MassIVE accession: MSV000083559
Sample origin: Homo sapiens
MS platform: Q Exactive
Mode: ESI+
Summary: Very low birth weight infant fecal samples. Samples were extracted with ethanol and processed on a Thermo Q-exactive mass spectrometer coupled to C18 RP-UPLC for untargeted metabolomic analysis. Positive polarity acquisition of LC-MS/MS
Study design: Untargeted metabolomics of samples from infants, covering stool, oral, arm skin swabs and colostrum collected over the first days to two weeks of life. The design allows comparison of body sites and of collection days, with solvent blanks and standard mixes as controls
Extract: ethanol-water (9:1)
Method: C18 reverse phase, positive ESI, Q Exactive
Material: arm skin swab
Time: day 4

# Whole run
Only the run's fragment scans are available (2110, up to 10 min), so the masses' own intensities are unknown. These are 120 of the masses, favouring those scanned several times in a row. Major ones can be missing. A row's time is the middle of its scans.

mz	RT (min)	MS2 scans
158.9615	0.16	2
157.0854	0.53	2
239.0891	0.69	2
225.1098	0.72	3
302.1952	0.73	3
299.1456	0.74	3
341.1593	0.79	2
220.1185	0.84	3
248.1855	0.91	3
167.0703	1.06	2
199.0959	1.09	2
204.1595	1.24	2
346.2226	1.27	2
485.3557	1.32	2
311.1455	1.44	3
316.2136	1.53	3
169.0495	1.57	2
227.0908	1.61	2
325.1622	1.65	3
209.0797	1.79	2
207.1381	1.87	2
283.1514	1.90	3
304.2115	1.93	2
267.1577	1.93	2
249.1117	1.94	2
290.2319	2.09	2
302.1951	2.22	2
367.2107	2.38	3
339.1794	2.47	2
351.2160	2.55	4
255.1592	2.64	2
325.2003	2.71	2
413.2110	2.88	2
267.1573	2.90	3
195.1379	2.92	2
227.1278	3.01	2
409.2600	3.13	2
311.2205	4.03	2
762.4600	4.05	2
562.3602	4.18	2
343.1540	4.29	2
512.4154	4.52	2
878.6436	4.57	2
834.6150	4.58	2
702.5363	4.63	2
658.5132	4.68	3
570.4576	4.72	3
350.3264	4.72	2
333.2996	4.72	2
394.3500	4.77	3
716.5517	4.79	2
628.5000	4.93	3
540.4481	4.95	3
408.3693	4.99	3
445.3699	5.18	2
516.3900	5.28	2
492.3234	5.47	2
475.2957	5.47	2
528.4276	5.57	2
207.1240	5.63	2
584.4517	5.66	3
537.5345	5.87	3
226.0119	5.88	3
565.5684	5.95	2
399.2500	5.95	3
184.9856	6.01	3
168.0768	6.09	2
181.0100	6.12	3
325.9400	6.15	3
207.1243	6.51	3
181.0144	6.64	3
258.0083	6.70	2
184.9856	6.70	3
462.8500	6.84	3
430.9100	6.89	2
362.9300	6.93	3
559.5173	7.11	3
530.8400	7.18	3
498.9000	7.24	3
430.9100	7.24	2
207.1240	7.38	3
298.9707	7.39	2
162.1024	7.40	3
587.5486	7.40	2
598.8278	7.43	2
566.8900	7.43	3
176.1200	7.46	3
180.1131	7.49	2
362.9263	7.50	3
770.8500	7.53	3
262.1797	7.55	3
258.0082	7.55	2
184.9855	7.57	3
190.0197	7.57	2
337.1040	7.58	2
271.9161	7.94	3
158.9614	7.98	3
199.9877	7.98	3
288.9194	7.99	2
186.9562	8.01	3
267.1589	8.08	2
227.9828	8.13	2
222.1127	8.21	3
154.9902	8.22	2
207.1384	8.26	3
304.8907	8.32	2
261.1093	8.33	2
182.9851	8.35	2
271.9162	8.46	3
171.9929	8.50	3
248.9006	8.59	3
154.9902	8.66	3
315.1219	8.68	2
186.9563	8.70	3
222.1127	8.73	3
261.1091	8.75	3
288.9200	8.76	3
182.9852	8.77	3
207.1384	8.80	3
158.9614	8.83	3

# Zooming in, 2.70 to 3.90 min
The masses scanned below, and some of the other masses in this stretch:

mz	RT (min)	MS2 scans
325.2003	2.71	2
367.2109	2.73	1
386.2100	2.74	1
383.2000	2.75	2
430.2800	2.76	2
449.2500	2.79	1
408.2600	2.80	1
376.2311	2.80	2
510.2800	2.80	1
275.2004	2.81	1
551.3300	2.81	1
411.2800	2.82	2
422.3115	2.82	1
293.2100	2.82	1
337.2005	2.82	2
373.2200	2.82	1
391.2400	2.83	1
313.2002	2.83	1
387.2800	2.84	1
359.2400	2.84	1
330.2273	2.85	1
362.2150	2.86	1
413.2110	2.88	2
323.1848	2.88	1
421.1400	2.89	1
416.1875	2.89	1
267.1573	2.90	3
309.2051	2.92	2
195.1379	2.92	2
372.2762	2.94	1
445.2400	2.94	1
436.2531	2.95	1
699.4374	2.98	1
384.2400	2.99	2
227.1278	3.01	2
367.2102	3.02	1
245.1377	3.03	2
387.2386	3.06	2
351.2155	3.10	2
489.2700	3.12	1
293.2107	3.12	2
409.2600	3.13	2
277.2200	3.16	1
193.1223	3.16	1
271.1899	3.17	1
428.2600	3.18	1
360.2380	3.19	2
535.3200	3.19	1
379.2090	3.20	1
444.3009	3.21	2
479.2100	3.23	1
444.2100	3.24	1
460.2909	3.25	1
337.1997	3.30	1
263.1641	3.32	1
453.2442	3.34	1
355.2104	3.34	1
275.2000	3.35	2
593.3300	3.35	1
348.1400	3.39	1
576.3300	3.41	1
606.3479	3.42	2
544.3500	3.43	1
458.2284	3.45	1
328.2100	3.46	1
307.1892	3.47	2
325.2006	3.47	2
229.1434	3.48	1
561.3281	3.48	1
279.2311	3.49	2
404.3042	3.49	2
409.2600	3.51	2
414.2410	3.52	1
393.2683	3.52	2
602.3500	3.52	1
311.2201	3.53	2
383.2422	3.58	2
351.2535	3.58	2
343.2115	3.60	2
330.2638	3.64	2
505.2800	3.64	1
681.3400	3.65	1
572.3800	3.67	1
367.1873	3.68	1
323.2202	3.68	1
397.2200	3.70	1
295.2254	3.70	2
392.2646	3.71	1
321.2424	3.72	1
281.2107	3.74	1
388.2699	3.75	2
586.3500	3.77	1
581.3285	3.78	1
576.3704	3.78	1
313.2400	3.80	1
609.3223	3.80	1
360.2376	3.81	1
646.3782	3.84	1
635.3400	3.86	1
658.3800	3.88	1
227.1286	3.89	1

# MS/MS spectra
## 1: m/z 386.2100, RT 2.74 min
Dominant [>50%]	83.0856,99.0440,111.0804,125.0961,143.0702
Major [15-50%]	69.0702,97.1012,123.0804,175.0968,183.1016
Formula candidates: C18H32N3O4S+ 0.22. By mass alone: 97.1012 C7H13+, 83.0856 C6H11+, 69.0702 C5H9+.

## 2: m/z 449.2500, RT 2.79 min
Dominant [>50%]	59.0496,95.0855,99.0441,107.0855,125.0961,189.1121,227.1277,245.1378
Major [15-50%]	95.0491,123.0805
Formula candidates: C20H37N2O9+ 0.58. If right, neutral C20H36N2O9, [M+H]+. Assuming C20H37N2O9+: peaks explained: 245.1378 C12H21O5+, 227.1277 C12H19O4+, 189.1121 C9H17O4+, 107.0855 C8H11+, 99.0441 C5H7O2+, 95.0855 C7H11+, 95.0491 C6H7O+, 59.0496 C3H7O+.

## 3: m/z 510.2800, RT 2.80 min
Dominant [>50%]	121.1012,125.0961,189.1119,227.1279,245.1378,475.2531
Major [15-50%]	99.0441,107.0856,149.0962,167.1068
Formula candidates: C23H45NO9P+ 0.11; C25H40N3O8+ 0.10. By mass alone: 107.0856 C8H11+.

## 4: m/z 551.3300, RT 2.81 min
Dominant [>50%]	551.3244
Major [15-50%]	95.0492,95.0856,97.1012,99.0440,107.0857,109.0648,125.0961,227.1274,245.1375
By mass alone: 107.0857 C8H11+, 97.1012 C7H13+, 95.0856 C7H11+.

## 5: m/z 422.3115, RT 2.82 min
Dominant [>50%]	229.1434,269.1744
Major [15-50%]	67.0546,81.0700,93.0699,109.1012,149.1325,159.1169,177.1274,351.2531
The ion is C21H44NO7+. Estimated probability 0.97. Class: Fatty Acyls.
Peak assignments: 67.0546 C5H7+; 81.0700 C6H9+; 93.0699 C7H9+; 109.1012 C8H13+; 149.1325 C11H17+; 159.1169 C12H15+; 177.1274 C12H17O+; 229.1434 C12H21O4+; 351.2531 C21H35O4+

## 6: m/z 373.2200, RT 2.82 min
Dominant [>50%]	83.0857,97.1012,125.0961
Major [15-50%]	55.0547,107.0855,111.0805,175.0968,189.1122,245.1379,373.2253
Tentative composition C19H33O7+. Estimated probability 0.88.
Peak assignments: 55.0547 C4H7+; 83.0857 C6H11+; 97.1012 C7H13+; 107.0855 C8H11+; 111.0805 C7H11O+; 175.0968 C8H15O4+; 189.1122 C9H17O4+; 245.1379 C12H21O5+; 373.2253 C19H33O7+ precursor

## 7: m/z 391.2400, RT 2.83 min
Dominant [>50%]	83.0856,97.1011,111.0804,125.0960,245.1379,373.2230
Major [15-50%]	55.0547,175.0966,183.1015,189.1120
By mass alone: 97.1011 C7H13+, 83.0856 C6H11+, 55.0547 C4H7+.

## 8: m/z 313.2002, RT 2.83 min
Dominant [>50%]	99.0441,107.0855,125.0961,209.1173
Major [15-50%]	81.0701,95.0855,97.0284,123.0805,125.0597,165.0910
Tentative composition C17H29O5+. Estimated probability 0.74.
Peak assignments: 81.0701 C6H9+; 95.0855 C7H11+; 97.0284 C5H5O2+; 99.0441 C5H7O2+; 107.0855 C8H11+; 125.0597 C7H9O2+; 165.0910 C10H13O2+; 209.1173 C12H17O3+

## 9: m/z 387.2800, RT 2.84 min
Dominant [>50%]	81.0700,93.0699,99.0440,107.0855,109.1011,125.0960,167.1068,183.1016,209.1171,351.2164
By mass alone: 109.1011 C8H13+, 107.0855 C8H11+, 93.0699 C7H9+, 81.0700 C6H9+.

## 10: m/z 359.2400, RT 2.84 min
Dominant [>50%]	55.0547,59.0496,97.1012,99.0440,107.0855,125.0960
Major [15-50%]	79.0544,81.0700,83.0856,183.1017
Tentative composition C19H35O6+. This scan alone may not settle the call. Estimated probability 0.53.
Peak assignments: 55.0547 C4H7+; 59.0496 C3H7O+; 79.0544 C6H7+; 81.0700 C6H9+; 83.0856 C6H11+; 97.1012 C7H13+; 99.0440 C5H7O2+; 107.0855 C8H11+; 183.1017 C10H15O3+

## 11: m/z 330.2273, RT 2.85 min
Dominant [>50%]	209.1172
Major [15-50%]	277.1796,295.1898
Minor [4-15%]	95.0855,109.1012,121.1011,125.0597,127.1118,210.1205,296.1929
C17H32NO5+; most likely C17H28O5 as [M+NH4]+. No structure assigned. Much of the strong signal is not assigned to this ion.

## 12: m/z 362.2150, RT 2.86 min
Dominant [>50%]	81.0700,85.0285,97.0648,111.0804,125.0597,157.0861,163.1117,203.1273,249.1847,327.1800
C17H32NO7+; most likely C17H28O7 as [M+NH4]+. No structure assigned. Estimated probability 0.95.
Peak assignments: 81.0700 C6H9+; 85.0285 C4H5O2+; 97.0648 C6H9O+; 111.0804 C7H11O+; 125.0597 C7H9O2+; 157.0861 C8H13O3+; 163.1117 C11H15O+; 203.1273 C10H19O4+; 249.1847 C16H25O2+; 327.1800 C17H27O6+ (loss of H2O + NH3)
Structure candidates for C17H28O7 [M+NH4]+, most likely first: Monic acid A, CC(=CC(=O)O)CC1OCC(CC2OC2C(C)C(C)O)C(O)C1O, p=28%; other, p=72%

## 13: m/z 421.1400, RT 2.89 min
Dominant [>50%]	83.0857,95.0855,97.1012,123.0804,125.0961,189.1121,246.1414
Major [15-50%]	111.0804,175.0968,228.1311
By mass alone: 97.1012 C7H13+, 95.0855 C7H11+, 83.0857 C6H11+.

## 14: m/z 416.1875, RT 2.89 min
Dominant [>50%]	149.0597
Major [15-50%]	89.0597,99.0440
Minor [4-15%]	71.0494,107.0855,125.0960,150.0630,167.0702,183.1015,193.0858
By mass alone: 107.0855 C8H11+, 89.0597 C4H9O2+, 71.0494 C4H7O+. Commonly read as 89.0597 (polyethylene glycol unit), though other structures fit.

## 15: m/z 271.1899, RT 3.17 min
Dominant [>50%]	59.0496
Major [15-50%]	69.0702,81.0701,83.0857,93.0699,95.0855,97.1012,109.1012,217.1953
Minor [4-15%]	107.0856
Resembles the [M+H]+ spectrum of Nephrosteranic acid (CCCCCCCCCCCC1OC(=O)C(C)C1C(=O)O, m/z 299.2217); the precursor differs by -C2H4. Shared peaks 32, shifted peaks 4. So [M+H]+ of C15H26O4. The link is tentative.
Peak assignments: 69.0702 C5H9+; 81.0701 C6H9+; 83.0857 C6H11+; 93.0699 C7H9+; 95.0855 C7H11+; 97.1012 C7H13+; 107.0856 C8H11+; 109.1012 C8H13+

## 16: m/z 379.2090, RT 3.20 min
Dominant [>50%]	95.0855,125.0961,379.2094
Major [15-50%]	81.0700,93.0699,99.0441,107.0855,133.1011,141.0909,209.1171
The ion is C19H32NaO6+. Another ion of the same compound would help confirm this. Estimated probability 0.91.
Peak assignments: 81.0700 C6H9+; 93.0699 C7H9+; 95.0855 C7H11+; 99.0441 C5H7O2+; 107.0855 C8H11+; 133.1011 C10H13+; 141.0909 C8H13O2+; 209.1171 C12H17O3+; 379.2094 C19H32NaO6+ precursor

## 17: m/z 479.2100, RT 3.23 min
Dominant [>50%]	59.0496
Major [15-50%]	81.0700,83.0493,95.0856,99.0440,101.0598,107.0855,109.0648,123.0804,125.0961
Formula candidates: C21H35O12+ 0.38. By mass alone: 107.0855 C8H11+, 95.0856 C7H11+, 81.0700 C6H9+, 59.0496 C3H7O+.

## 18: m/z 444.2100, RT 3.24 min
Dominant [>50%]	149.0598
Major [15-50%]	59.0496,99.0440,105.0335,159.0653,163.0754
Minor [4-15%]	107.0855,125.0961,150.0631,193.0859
By mass alone: 107.0855 C8H11+, 59.0496 C3H7O+.

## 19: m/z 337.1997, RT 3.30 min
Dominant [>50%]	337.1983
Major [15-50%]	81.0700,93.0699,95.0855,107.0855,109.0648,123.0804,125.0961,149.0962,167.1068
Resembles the [M+H-H2O]+ spectrum of FA 18:3;O2 (m/z 293.2111); the precursor differs by +CO2. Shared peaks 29, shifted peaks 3. Ion formula C19H29O5+. Treat the relationship as a lead only.
Peak assignments: 81.0700 C6H9+; 93.0699 C7H9+; 95.0855 C7H11+; 107.0855 C8H11+; 109.0648 C7H9O+; 149.0962 C10H13O+; 167.1068 C10H15O2+; 337.1983 C19H29O5+ precursor

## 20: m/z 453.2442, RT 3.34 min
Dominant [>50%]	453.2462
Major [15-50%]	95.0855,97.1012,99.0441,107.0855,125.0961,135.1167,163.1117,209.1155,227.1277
The ion is C22H38NaO8+. Another ion of the same compound would help confirm this. Estimated probability 0.92.
Peak assignments: 95.0855 C7H11+; 97.1012 C7H13+; 99.0441 C5H7O2+; 107.0855 C8H11+; 135.1167 C10H15+; 163.1117 C11H15O+; 209.1155 C10H18NaO3+; 227.1277 C12H19O4+; 453.2462 C22H38NaO8+ precursor

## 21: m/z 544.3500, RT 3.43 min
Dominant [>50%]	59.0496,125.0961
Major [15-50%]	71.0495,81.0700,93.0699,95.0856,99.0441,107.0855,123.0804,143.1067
C28H50NO9+; most likely C28H46O9 as [M+NH4]+. No structure assigned. Estimated probability 0.81.
Peak assignments: 59.0496 C3H7O+; 71.0495 C4H7O+; 81.0700 C6H9+; 93.0699 C7H9+; 95.0856 C7H11+; 99.0441 C5H7O2+; 107.0855 C8H11+; 143.1067 C8H15O2+

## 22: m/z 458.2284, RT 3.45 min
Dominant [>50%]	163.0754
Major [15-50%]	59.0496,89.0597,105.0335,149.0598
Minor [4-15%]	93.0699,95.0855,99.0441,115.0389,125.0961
Formula candidates: C24H32N3O6+ 0.38. By mass alone: 115.0389 C5H7O3+, 95.0855 C7H11+, 93.0699 C7H9+, 89.0597 C4H9O2+, 59.0496 C3H7O+. Commonly read as 89.0597 (polyethylene glycol unit), though other structures fit.

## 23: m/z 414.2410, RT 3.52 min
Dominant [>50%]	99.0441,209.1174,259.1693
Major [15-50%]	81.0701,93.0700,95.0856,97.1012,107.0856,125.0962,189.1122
Formula candidates: C20H36N3O4S+ 0.17. By mass alone: 107.0856 C8H11+, 97.1012 C7H13+, 95.0856 C7H11+, 93.0700 C7H9+, 81.0701 C6H9+.

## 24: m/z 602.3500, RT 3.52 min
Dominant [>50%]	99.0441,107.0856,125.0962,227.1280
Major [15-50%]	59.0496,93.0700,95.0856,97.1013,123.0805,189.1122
Formula candidates: C30H52NO11+ 0.11; C34H52NO6S+ 0.08. By mass alone: 107.0856 C8H11+, 97.1013 C7H13+, 95.0856 C7H11+, 93.0700 C7H9+, 59.0496 C3H7O+.

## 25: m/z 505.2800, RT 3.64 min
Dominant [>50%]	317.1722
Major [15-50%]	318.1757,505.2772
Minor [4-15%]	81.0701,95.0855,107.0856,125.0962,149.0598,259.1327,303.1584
C26H42NaO8+; most likely C26H42O8 as [M+Na]+. No structure assigned. Estimated probability 0.90.
Peak assignments: 81.0701 C6H9+; 95.0855 C7H11+; 107.0856 C8H11+; 149.0598 C9H9O2+; 259.1327 C16H19O3+; 317.1722 C17H26NaO4+; 505.2772 C26H42NaO8+ precursor

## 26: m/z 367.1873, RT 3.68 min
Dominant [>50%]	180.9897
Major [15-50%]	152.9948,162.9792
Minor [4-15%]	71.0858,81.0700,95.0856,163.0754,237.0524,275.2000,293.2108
C16H32O7P+; most likely C16H31O7P as [M+H]+. No structure assigned. Estimated probability 0.89.
Peak assignments: 71.0858 C5H11+; 81.0700 C6H9+; 95.0856 C7H11+; 152.9948 C3H6O5P+; 162.9792 C4H4O5P+; 163.0754 C10H11O2+; 180.9897 C4H6O6P+; 237.0524 C8H14O6P+

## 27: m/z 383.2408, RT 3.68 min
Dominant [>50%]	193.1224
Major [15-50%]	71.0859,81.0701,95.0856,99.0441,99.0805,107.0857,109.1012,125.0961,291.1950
Tentative composition C21H35O6+. This scan alone may not settle the call. Estimated probability 0.80.
Peak assignments: 71.0859 C5H11+; 81.0701 C6H9+; 95.0856 C7H11+; 99.0441 C5H7O2+; 99.0805 C6H11O+; 107.0857 C8H11+; 109.1012 C8H13+; 193.1224 C12H17O2+; 291.1950 C18H27O3+ (loss of C3H8O3)

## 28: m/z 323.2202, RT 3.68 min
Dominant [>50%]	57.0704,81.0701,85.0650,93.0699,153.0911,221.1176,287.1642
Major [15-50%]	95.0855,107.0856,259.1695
Tentative composition C19H31O4+. Estimated probability 0.56.
Peak assignments: 57.0704 C4H9+; 81.0701 C6H9+; 85.0650 C5H9O+; 93.0699 C7H9+; 95.0855 C7H11+; 107.0856 C8H11+; 153.0911 C9H13O2+; 221.1176 C13H17O3+; 259.1695 C17H23O2+

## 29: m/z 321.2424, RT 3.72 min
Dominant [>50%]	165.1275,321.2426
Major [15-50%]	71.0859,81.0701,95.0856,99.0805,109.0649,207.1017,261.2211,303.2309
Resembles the [M+H]+ spectrum of FA 18:3;O (m/z 295.2268); the precursor differs by +C2H2. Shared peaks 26, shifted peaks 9. Formula C20H32O3, [M+H]+. The formula is firmer than the structure.
Peak assignments: 71.0859 C5H11+; 81.0701 C6H9+; 95.0856 C7H11+; 99.0805 C6H11O+; 109.0649 C7H9O+; 165.1275 C11H17O+; 303.2309 C20H31O2+ (loss of H2O); 321.2426 C20H33O3+ precursor

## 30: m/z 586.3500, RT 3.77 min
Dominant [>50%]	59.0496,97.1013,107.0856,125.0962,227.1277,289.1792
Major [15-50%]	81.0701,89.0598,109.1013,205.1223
Formula candidates: C30H53NO8P+ 0.33. By mass alone: 109.1013 C8H13+, 107.0856 C8H11+, 97.1013 C7H13+, 89.0598 C4H9O2+, 81.0701 C6H9+, 59.0496 C3H7O+. Commonly read as 89.0598 (polyethylene glycol unit), though other structures fit.

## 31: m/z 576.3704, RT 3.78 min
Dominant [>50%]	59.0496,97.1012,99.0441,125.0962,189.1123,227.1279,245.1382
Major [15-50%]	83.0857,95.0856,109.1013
C29H54NO10+; most likely C29H50O10 as [M+NH4]+. No structure assigned. Estimated probability 0.93.
Peak assignments: 59.0496 C3H7O+; 83.0857 C6H11+; 95.0856 C7H11+; 97.1012 C7H13+; 99.0441 C5H7O2+; 109.1013 C8H13+; 189.1123 C9H17O4+; 227.1279 C12H19O4+; 245.1382 C12H21O5+

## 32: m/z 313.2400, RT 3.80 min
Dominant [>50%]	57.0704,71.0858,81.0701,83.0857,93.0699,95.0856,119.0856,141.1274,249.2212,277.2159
By mass alone: 95.0856 C7H11+, 93.0699 C7H9+, 83.0857 C6H11+, 81.0701 C6H9+, 71.0858 C5H11+, 57.0704 C4H9+.

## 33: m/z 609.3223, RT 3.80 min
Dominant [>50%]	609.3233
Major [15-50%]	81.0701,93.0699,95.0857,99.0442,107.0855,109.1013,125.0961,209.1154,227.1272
C30H50NaO11+; most likely C30H50O11 as [M+Na]+. No structure assigned. Estimated probability 0.92. Class: Glycerolipids. Another ion of the same compound would help confirm this.
Peak assignments: 81.0701 C6H9+; 93.0699 C7H9+; 95.0857 C7H11+; 99.0442 C5H7O2+; 107.0855 C8H11+; 109.1013 C8H13+; 209.1154 C10H18NaO3+; 227.1272 C12H19O4+; 609.3233 C30H50NaO11+ precursor

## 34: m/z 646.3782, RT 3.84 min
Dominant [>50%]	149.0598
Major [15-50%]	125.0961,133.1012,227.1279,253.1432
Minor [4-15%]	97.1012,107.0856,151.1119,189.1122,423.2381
C32H56NO12+; most likely C32H52O12 as [M+NH4]+. No structure assigned. Estimated probability 0.77.
Peak assignments: 97.1012 C7H13+; 107.0856 C8H11+; 133.1012 C10H13+; 149.0598 C9H9O2+; 151.1119 C10H15O+; 189.1122 C9H17O4+; 227.1279 C12H19O4+; 253.1432 C14H21O4+; 423.2381 C23H35O7+

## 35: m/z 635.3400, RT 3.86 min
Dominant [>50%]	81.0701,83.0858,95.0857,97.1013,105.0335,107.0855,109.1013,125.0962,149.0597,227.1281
Tentative composition C32H52NaO11+. Another ion of the same compound would help confirm this. Estimated probability 0.82.
Peak assignments: 81.0701 C6H9+; 83.0858 C6H11+; 95.0857 C7H11+; 97.1013 C7H13+; 105.0335 C7H5O+; 107.0855 C8H11+; 109.1013 C8H13+; 149.0597 C9H9O2+; 227.1281 C12H19O4+

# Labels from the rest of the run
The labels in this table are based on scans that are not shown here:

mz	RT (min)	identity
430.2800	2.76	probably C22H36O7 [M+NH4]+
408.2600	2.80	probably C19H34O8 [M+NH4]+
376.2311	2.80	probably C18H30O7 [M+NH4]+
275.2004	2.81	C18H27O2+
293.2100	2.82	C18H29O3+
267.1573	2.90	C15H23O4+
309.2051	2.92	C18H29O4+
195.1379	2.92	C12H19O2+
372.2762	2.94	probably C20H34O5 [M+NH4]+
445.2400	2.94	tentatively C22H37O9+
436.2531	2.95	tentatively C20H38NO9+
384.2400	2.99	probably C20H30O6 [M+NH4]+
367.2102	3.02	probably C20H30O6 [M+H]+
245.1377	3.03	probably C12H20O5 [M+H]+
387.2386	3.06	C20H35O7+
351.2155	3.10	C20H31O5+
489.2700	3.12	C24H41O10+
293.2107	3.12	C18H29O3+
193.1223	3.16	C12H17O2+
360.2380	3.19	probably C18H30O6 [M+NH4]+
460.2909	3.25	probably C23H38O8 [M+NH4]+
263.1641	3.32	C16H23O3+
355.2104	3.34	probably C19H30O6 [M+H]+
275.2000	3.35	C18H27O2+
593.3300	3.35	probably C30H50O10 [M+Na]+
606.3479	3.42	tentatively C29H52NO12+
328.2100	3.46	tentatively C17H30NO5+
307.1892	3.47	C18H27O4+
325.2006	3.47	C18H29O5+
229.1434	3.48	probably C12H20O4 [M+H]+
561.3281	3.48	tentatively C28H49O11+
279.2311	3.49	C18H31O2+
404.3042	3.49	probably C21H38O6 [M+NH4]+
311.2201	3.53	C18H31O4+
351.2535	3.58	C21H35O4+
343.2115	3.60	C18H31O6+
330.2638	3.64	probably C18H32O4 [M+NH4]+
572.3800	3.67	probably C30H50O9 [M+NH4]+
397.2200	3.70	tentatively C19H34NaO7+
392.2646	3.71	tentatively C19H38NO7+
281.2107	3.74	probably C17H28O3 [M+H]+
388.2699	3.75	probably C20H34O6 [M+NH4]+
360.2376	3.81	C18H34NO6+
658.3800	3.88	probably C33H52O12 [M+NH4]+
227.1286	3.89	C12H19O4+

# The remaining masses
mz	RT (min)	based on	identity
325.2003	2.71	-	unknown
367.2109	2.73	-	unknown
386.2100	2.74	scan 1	unknown
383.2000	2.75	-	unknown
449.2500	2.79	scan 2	unknown
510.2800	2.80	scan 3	unknown
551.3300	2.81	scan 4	unknown
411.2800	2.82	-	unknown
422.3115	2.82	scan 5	C21H44NO7+
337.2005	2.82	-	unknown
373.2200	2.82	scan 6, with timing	probably [M+H-H2O]+ of the molecule that gives 408.2600 (C19H34O8)
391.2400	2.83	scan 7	unknown
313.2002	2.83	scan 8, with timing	probably [M+H]+ of the molecule that gives 330.2273 (C17H28O5)
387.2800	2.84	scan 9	unknown
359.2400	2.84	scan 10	tentatively C19H35O6+
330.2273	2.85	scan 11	probably C17H28O5 [M+NH4]+ (the spectrum may be mixed)
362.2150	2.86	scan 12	probably C17H28O7 [M+NH4]+
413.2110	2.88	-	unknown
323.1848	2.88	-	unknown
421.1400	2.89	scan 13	unknown
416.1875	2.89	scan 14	unknown
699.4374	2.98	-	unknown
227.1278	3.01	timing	probably [M+H-H2O]+ of the molecule that gives 245.1377 (C12H20O5)
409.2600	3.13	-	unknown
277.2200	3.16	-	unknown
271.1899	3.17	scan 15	probably C15H26O4 [M+H]+
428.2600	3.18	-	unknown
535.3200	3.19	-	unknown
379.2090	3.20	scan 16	probably C19H32NaO6+
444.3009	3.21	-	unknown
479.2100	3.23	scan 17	unknown
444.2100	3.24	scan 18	unknown
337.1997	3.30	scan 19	C19H29O5+
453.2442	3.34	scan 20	probably C22H38NaO8+
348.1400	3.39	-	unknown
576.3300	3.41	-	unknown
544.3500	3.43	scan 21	probably C28H46O9 [M+NH4]+
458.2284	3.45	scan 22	unknown
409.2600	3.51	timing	probably [M+Na]+ of the molecule that gives 404.3042 (C21H38O6)
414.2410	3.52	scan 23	unknown
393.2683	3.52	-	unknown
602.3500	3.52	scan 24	unknown
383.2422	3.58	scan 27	tentatively C21H35O6+
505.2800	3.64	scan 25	probably C26H42O8 [M+Na]+
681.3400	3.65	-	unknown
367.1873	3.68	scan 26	probably C16H31O7P [M+H]+
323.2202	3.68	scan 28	tentatively C19H31O4+
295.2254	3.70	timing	probably [M+H-H2O]+ of the molecule that gives 330.2638 (C18H32O4)
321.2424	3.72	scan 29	probably C20H32O3 [M+H]+
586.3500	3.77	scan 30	unknown
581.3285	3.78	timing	probably [M+Na]+ of the molecule that gives 576.3704 (C29H50O10)
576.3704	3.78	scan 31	probably C29H50O10 [M+NH4]+
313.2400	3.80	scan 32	unknown
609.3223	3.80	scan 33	probably C30H50O11 [M+Na]+
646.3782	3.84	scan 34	probably C32H52O12 [M+NH4]+
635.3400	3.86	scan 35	tentatively C32H52NaO11+

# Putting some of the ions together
- At 2.80 min, 2 masses probably come from one molecule, C19H34O8: 408.2600 [M+NH4]+ and 373.2200 [M+H-H2O]+.
- At 2.85 min, 2 masses probably come from one molecule, C17H28O5: 330.2273 [M+NH4]+ and 313.2002 [M+H]+.
- At 3.03 min, 2 masses probably come from one molecule, C12H20O5: 245.1377 [M+H]+ and 227.1278 [M+H-H2O]+.
- At 3.49 min, 2 masses probably come from one molecule, C21H38O6: 404.3042 [M+NH4]+ and 409.2600 [M+Na]+.
- At 3.64 min, 2 masses probably come from one molecule, C18H32O4: 330.2638 [M+NH4]+ and 295.2254 [M+H-H2O]+.
- At 3.78 min, 2 masses probably come from one molecule, C29H50O10: 576.3704 [M+NH4]+ and 581.3285 [M+Na]+.